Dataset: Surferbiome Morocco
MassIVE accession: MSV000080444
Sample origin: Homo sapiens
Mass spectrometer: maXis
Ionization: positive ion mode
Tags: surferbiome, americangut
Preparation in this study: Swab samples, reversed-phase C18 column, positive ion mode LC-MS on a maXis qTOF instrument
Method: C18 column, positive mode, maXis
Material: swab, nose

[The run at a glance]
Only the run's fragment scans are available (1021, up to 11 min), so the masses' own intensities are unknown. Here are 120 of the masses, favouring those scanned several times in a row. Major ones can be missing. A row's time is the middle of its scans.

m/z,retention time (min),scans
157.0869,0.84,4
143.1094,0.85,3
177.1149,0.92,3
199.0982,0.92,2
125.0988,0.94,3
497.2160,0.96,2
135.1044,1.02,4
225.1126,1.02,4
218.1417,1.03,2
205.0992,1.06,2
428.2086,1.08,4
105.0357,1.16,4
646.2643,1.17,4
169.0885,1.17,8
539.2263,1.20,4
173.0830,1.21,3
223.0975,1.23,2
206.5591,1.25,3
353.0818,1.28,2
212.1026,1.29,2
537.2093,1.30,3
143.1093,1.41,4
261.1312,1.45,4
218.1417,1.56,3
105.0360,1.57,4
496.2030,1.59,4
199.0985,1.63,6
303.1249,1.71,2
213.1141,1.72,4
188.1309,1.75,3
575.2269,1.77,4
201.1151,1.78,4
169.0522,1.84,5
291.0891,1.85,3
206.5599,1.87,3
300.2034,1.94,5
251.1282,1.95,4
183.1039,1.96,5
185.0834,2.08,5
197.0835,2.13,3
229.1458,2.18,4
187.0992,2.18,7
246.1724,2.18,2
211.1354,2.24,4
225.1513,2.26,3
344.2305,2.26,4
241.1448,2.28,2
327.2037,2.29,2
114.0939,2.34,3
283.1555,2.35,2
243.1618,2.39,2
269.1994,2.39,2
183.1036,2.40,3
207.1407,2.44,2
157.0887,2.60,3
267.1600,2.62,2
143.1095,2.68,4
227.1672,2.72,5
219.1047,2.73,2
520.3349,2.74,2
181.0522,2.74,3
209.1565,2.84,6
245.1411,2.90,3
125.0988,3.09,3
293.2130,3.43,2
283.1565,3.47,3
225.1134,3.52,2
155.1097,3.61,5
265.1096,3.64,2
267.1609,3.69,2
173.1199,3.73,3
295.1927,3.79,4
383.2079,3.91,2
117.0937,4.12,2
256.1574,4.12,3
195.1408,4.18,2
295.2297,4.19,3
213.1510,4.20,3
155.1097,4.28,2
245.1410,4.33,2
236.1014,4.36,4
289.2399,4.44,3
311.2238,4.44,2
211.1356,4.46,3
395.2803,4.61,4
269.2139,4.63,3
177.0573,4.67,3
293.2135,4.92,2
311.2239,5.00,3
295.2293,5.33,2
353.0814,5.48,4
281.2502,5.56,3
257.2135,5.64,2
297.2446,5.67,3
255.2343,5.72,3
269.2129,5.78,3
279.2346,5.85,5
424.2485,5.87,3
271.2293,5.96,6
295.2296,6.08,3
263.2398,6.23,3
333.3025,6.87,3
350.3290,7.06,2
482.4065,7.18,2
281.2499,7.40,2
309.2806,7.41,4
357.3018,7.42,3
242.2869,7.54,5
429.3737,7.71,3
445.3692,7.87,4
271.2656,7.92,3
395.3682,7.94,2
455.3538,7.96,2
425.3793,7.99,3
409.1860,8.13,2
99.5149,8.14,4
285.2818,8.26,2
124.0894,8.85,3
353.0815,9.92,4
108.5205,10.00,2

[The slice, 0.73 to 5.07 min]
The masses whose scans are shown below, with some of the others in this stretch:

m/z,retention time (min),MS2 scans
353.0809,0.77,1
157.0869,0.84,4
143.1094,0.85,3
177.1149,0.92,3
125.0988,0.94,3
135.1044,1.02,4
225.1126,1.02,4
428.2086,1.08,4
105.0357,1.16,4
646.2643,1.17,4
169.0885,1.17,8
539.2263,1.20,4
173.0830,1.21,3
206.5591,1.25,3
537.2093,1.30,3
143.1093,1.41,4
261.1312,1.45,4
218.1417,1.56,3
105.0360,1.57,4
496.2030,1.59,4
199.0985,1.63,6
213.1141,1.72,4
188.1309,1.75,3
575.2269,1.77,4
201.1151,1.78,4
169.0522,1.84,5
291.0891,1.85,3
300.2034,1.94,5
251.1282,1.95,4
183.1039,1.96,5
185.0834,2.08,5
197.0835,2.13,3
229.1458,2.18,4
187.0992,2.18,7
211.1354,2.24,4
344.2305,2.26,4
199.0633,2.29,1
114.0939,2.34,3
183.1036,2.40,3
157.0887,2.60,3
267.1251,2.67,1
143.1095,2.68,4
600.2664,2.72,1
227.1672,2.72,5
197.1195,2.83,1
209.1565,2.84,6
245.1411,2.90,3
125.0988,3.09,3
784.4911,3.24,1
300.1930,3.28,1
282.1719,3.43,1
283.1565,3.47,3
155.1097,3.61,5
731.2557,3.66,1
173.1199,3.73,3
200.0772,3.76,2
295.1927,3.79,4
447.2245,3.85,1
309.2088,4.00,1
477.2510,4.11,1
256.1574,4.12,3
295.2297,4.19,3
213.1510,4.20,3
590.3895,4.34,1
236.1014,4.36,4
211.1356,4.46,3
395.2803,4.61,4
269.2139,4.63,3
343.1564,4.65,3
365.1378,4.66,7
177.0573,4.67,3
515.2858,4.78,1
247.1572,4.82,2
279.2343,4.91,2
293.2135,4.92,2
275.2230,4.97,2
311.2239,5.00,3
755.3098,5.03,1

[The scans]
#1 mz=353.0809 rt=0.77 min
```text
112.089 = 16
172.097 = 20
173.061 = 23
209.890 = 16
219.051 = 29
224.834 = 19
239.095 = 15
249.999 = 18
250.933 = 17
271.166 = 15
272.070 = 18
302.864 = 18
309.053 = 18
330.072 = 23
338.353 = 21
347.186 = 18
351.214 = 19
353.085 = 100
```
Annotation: Ion formula probably C18H18KO5+. Another ion of the same compound would help confirm this. Much of the strong signal is not assigned to this ion.

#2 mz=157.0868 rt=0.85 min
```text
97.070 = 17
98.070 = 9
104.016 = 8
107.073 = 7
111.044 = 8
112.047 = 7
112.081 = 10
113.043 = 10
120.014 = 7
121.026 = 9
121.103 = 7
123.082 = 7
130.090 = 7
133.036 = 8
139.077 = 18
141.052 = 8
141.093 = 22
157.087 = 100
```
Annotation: Composition C8H13O3+; not identified further.

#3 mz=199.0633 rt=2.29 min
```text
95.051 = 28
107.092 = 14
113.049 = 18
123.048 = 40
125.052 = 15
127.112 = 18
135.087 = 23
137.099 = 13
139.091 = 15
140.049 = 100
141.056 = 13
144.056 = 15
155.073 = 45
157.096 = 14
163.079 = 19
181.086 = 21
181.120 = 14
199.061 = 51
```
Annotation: [M+H]+ of C9H10O5; best candidate, uncertain: Syringic acid, COc1cc(C(=O)O)cc(OC)c1O. Much of the strong signal is not assigned to this ion.

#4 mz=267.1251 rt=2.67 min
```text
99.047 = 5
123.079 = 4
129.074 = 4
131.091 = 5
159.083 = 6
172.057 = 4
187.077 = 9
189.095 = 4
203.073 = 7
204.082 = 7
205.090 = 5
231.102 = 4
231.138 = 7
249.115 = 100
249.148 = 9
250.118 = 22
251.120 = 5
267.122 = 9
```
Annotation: Ion formula probably C14H19O5+. This scan alone may not settle the call.
Peaks:
  249.115 C14H17O4+ (H2O lost)
  231.102 C14H15O3+ (2 H2O lost)
  203.073 C12H11O3+
  187.077 C12H11O2+
  159.083 C11H11O+

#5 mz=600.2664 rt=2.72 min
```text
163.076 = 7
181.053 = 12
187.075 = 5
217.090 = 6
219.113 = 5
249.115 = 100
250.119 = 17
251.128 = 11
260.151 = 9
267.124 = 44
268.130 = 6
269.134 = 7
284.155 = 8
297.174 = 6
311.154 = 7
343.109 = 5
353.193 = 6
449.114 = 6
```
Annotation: [M+NH4]+ of C28H38O13; a weak lead is Lyoniresinol 9'-glucoside, COc1cc(C2c3c(cc(OC)c(O)c3OC)CC(CO)C2COC2OC(CO)C(O)C(O)C2O)cc(OC)c1O or something close to it.
Peaks:
  343.109 C15H19O9+
  297.174 C16H25O5+
  269.134 C21H17+
  267.124 C14H19O5+
  260.151 C12H22NO5+
  251.128 C14H19O4+
  249.115 C14H17O4+
  187.075 C12H11O2+
  181.053 C9H9O4+
  163.076 C10H11O2+

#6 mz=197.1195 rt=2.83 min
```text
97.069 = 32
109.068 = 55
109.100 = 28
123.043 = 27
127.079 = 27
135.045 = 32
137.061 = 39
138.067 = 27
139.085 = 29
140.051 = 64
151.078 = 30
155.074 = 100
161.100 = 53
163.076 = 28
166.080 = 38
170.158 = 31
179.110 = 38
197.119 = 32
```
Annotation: Composition C11H17O3+; not identified further. This scan alone may not settle the call. Much of the strong signal is not assigned to this ion.

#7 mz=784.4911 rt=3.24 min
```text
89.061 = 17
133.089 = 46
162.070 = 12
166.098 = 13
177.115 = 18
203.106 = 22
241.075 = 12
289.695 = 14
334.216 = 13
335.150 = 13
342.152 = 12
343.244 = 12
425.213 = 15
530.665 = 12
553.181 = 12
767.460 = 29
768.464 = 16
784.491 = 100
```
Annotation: Losses from the precursor: NH3 to 767.460. Small ions: 89.061 C4H9O2+.

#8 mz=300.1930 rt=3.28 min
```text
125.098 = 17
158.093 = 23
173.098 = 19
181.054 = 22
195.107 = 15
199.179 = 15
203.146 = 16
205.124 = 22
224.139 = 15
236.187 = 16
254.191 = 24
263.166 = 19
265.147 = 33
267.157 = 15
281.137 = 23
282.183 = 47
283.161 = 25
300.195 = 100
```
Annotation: Losses from the precursor: H2O to 282.183.

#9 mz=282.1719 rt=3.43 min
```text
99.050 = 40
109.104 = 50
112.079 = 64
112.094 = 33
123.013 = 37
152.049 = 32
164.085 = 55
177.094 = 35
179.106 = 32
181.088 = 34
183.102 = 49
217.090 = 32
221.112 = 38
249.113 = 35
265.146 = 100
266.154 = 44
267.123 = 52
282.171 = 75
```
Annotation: Ion formula probably C15H24NO4+.

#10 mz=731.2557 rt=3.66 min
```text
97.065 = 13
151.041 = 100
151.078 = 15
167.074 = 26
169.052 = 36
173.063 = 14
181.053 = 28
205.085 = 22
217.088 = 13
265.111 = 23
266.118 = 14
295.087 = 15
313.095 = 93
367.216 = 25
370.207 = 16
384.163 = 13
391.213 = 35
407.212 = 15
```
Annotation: No annotation.

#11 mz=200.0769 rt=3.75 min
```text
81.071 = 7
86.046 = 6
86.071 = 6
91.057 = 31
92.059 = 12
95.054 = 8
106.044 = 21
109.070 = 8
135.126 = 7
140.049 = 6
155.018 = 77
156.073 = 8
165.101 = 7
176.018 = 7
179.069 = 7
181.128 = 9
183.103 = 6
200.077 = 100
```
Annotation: Ion formula probably C9H14NO2S+.
Peaks:
  200.077 C9H14NO2S+ (precursor)
  155.018 C7H7O2S+ (C2H7N lost)
  91.057 C4H11S+
  81.071 C6H9+

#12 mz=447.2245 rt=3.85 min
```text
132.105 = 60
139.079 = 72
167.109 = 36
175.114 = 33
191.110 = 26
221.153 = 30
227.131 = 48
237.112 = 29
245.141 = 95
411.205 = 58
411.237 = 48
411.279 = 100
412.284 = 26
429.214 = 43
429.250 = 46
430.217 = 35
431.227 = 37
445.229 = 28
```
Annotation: Losses from the precursor: H2O to 429.214, 2 H2O to 411.205.

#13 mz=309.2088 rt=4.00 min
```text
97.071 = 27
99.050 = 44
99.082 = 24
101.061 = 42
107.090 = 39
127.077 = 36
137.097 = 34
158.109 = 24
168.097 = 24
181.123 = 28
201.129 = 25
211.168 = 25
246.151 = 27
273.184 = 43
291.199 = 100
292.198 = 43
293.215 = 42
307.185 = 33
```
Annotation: Ion formula probably C18H29O4+.

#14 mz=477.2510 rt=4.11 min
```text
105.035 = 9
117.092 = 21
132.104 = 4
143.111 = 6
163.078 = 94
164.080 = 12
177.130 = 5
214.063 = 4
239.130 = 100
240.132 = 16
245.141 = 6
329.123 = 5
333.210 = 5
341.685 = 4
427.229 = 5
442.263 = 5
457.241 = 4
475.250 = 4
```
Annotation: Ion formula probably C26H37O8+.
Peaks:
  333.210 C20H29O4+
  329.123 C15H21O8+
  245.141 C12H21O5+
  239.130 C13H19O4+
  177.130 C12H17O+
  163.078 C10H11O2+
  117.092 C6H13O2+
  105.035 C7H5O+

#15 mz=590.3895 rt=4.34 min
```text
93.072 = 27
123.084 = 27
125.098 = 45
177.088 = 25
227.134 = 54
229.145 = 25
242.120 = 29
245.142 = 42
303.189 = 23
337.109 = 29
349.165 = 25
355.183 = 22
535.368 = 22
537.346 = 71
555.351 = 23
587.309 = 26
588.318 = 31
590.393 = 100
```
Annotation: Losses from the precursor: H2O + NH3 to 555.351. Small ions: 93.072 C7H9+.

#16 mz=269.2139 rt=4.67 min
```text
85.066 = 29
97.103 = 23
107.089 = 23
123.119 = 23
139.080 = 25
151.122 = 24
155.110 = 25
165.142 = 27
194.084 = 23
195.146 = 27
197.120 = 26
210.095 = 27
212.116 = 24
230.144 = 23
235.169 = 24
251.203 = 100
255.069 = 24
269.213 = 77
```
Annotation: Ion formula probably C16H29O3+. Much of the strong signal is not assigned to this ion.

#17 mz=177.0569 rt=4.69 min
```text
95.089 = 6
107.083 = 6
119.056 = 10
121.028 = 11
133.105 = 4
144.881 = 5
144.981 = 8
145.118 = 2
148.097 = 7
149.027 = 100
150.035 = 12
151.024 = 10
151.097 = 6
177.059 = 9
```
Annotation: Composition C10H9O3+; not identified further. This scan alone may not settle the call. Much of the strong signal is not assigned to this ion.

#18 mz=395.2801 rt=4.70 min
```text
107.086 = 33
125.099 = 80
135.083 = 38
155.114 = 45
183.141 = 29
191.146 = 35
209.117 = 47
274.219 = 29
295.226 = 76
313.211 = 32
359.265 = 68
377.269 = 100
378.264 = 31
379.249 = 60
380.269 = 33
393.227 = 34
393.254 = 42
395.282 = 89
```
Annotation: Ion formula probably C23H39O5+. This scan alone may not settle the call.

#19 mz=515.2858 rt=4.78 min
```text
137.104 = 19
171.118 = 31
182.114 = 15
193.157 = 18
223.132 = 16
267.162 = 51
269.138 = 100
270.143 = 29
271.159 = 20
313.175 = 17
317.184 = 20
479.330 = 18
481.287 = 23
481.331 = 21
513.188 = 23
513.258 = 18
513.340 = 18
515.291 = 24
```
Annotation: Ion formula probably C24H44NaO10+. Another ion of the same compound would help confirm this.

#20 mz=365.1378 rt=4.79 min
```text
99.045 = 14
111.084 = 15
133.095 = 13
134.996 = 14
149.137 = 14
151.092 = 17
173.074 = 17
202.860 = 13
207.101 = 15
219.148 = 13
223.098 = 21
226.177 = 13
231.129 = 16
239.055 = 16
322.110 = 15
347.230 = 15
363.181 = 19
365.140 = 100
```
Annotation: Ion formula probably C20H22NaO5+. Another ion of the same compound would help confirm this. Much of the strong signal is not assigned to this ion.

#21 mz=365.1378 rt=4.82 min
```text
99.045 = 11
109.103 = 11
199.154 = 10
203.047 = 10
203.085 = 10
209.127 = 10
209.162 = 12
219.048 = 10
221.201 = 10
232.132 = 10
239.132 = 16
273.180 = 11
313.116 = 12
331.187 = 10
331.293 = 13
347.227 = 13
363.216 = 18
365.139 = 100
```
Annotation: Composition C20H22NaO5+; not identified further. Another ion of the same compound would help confirm this.

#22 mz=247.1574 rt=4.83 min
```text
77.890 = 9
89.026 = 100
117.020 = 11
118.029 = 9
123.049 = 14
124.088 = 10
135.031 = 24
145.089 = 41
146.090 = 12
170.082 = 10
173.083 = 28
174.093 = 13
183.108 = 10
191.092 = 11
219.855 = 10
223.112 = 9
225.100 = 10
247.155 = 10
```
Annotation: Ion formula probably C12H23O5+. This scan alone may not settle the call. Much of the strong signal is not assigned to this ion.

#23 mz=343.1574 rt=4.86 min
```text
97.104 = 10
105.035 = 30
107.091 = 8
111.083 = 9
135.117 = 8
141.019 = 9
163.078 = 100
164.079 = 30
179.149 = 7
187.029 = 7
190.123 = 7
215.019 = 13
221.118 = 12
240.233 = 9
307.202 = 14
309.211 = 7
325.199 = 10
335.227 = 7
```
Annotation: [M+H]+ of C20H22O5; best candidate, uncertain: Di(propylene glycol) dibenzoate, CC(COCC(C)OC(=O)c1ccccc1)OC(=O)c1ccccc1. Likely class: Benzene and substituted derivatives.
Structure candidates for C20H22O5 [M+H]+, most likely first:
  Di(propylene glycol) dibenzoate, CC(COCC(C)OC(=O)c1ccccc1)OC(=O)c1ccccc1: 0.54
  2-(2-benzoyloxypropoxy)propyl benzoate, CC(COC(=O)c1ccccc1)OCC(C)OC(=O)c1ccccc1: 0.11
  2-(1-benzoyloxypropan-2-yloxy)propyl benzoate, CC(COC(=O)c1ccccc1)OC(C)COC(=O)c1ccccc1: 0.03
  none of these: 0.32
Peaks:
  221.118 C13H17O3+
  163.078 C10H11O2+
  141.019 C6H5O4+
  135.117 C10H15+
  105.035 C7H5O+

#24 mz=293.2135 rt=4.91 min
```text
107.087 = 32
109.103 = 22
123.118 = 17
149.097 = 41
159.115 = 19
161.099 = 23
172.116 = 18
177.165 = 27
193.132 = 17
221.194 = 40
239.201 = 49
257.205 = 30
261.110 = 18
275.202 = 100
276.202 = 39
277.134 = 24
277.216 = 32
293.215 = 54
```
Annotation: Ion formula probably C18H29O3+.
Peaks:
  293.215 C18H29O3+ (precursor)
  275.202 C18H27O2+ (H2O lost)
  239.201 C15H27O2+ (C3H2O lost)
  221.194 C15H25O+ (C3H4O2 lost)
  177.165 C13H21+
  149.097 C10H13O+
  123.118 C9H15+
  109.103 C8H13+
  107.087 C8H11+

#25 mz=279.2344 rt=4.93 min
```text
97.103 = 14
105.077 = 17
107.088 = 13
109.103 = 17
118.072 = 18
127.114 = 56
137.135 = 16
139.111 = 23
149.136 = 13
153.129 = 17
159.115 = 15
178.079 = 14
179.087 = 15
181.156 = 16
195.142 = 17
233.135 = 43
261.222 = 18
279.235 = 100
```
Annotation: Ion formula probably C18H31O2+.

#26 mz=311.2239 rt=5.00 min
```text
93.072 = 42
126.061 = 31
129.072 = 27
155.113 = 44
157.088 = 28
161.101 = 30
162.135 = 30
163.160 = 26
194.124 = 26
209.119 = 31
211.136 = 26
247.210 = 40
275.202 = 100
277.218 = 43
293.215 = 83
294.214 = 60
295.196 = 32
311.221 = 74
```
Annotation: Ion formula probably C18H31O4+.

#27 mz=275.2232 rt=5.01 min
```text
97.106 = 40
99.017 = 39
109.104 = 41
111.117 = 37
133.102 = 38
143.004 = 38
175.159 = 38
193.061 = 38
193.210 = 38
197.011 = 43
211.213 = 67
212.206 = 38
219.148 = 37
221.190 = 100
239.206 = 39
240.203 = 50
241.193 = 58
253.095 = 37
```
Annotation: Ion formula probably C15H31O4+. Much of the strong signal is not assigned to this ion.

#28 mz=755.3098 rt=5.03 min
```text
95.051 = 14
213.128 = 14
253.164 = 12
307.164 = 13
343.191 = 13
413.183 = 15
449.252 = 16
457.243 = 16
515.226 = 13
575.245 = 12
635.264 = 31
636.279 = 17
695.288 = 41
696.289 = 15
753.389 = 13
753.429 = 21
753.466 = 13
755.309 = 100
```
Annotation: Losses from the precursor: C2H4O2 to 695.288, C6H12O6 to 575.245.

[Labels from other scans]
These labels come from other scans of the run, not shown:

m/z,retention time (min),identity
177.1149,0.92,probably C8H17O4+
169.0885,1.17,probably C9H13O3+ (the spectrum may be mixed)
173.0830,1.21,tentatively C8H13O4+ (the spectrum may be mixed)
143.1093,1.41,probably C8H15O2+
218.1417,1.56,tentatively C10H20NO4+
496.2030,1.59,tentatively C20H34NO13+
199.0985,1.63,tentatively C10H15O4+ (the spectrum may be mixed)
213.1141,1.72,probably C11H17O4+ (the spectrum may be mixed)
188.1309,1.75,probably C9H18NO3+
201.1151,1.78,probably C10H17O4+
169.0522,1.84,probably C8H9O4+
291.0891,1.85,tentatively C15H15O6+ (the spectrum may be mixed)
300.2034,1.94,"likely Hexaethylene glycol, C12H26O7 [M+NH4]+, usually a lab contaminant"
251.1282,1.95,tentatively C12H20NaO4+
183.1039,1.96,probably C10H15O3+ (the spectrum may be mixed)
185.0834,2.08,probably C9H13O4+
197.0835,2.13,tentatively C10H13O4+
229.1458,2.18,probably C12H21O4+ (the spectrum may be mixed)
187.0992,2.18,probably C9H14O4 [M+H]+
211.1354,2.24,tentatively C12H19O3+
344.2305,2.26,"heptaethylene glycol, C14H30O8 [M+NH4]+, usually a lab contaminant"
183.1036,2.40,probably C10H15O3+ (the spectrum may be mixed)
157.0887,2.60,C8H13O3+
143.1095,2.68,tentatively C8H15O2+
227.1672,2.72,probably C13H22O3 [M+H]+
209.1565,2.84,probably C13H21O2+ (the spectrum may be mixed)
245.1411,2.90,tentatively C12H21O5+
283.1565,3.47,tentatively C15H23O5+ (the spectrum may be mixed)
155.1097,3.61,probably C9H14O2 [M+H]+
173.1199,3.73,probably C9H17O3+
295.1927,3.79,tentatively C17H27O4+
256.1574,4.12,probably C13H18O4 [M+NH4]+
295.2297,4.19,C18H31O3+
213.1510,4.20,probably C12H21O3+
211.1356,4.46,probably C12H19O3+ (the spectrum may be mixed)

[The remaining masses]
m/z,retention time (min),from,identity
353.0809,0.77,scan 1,tentatively C18H18KO5+ (the spectrum may be mixed)
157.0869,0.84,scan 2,probably C8H13O3+
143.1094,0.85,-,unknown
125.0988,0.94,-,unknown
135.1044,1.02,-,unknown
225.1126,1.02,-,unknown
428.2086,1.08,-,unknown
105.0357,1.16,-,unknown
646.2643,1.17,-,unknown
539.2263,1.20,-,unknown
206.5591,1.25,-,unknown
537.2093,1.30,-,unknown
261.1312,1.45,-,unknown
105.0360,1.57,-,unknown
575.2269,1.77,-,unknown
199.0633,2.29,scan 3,"tentatively Syringic acid, C9H10O5 [M+H]+ (the spectrum may be mixed)"
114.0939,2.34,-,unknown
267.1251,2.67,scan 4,tentatively C14H19O5+
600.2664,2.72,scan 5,"tentatively Lyoniresinol 9'-glucoside or an isomer, C28H38O13 [M+NH4]+"
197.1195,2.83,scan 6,probably C11H17O3+ (the spectrum may be mixed)
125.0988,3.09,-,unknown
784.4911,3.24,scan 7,unknown
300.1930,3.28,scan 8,unknown
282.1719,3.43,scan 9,tentatively C15H24NO4+
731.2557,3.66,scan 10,unknown
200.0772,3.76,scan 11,tentatively C9H14NO2S+
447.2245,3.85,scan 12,unknown
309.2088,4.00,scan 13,tentatively C18H29O4+
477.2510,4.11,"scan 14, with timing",probably [2M+H]+ of the molecule that gives 256.1574 (C13H18O4)
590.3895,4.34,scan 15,unknown
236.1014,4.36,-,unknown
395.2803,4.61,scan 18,tentatively C23H39O5+
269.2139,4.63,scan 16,tentatively C16H29O3+ (the spectrum may be mixed)
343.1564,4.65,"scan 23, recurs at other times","tentatively Di(propylene glycol) dibenzoate, C20H22O5 [M+H]+, usually a lab contaminant (perhaps background, or a peak's tail)"
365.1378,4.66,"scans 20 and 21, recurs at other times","tentatively C20H22NaO5+ (the spectrum may be mixed) (perhaps background, or a peak's tail)"
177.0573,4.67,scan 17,probably C10H9O3+ (the spectrum may be mixed)
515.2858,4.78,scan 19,tentatively C24H44NaO10+
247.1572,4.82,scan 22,tentatively C12H23O5+ (the spectrum may be mixed)
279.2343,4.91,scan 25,tentatively C18H31O2+
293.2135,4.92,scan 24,tentatively C18H29O3+
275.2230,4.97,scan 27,tentatively C15H31O4+ (the spectrum may be mixed)
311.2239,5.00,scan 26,tentatively C18H31O4+
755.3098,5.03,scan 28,unknown

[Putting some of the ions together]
- At 4.12 min, 2 masses probably come from one molecule, C13H18O4: 256.1574 [M+NH4]+ and 477.2510 [2M+H]+.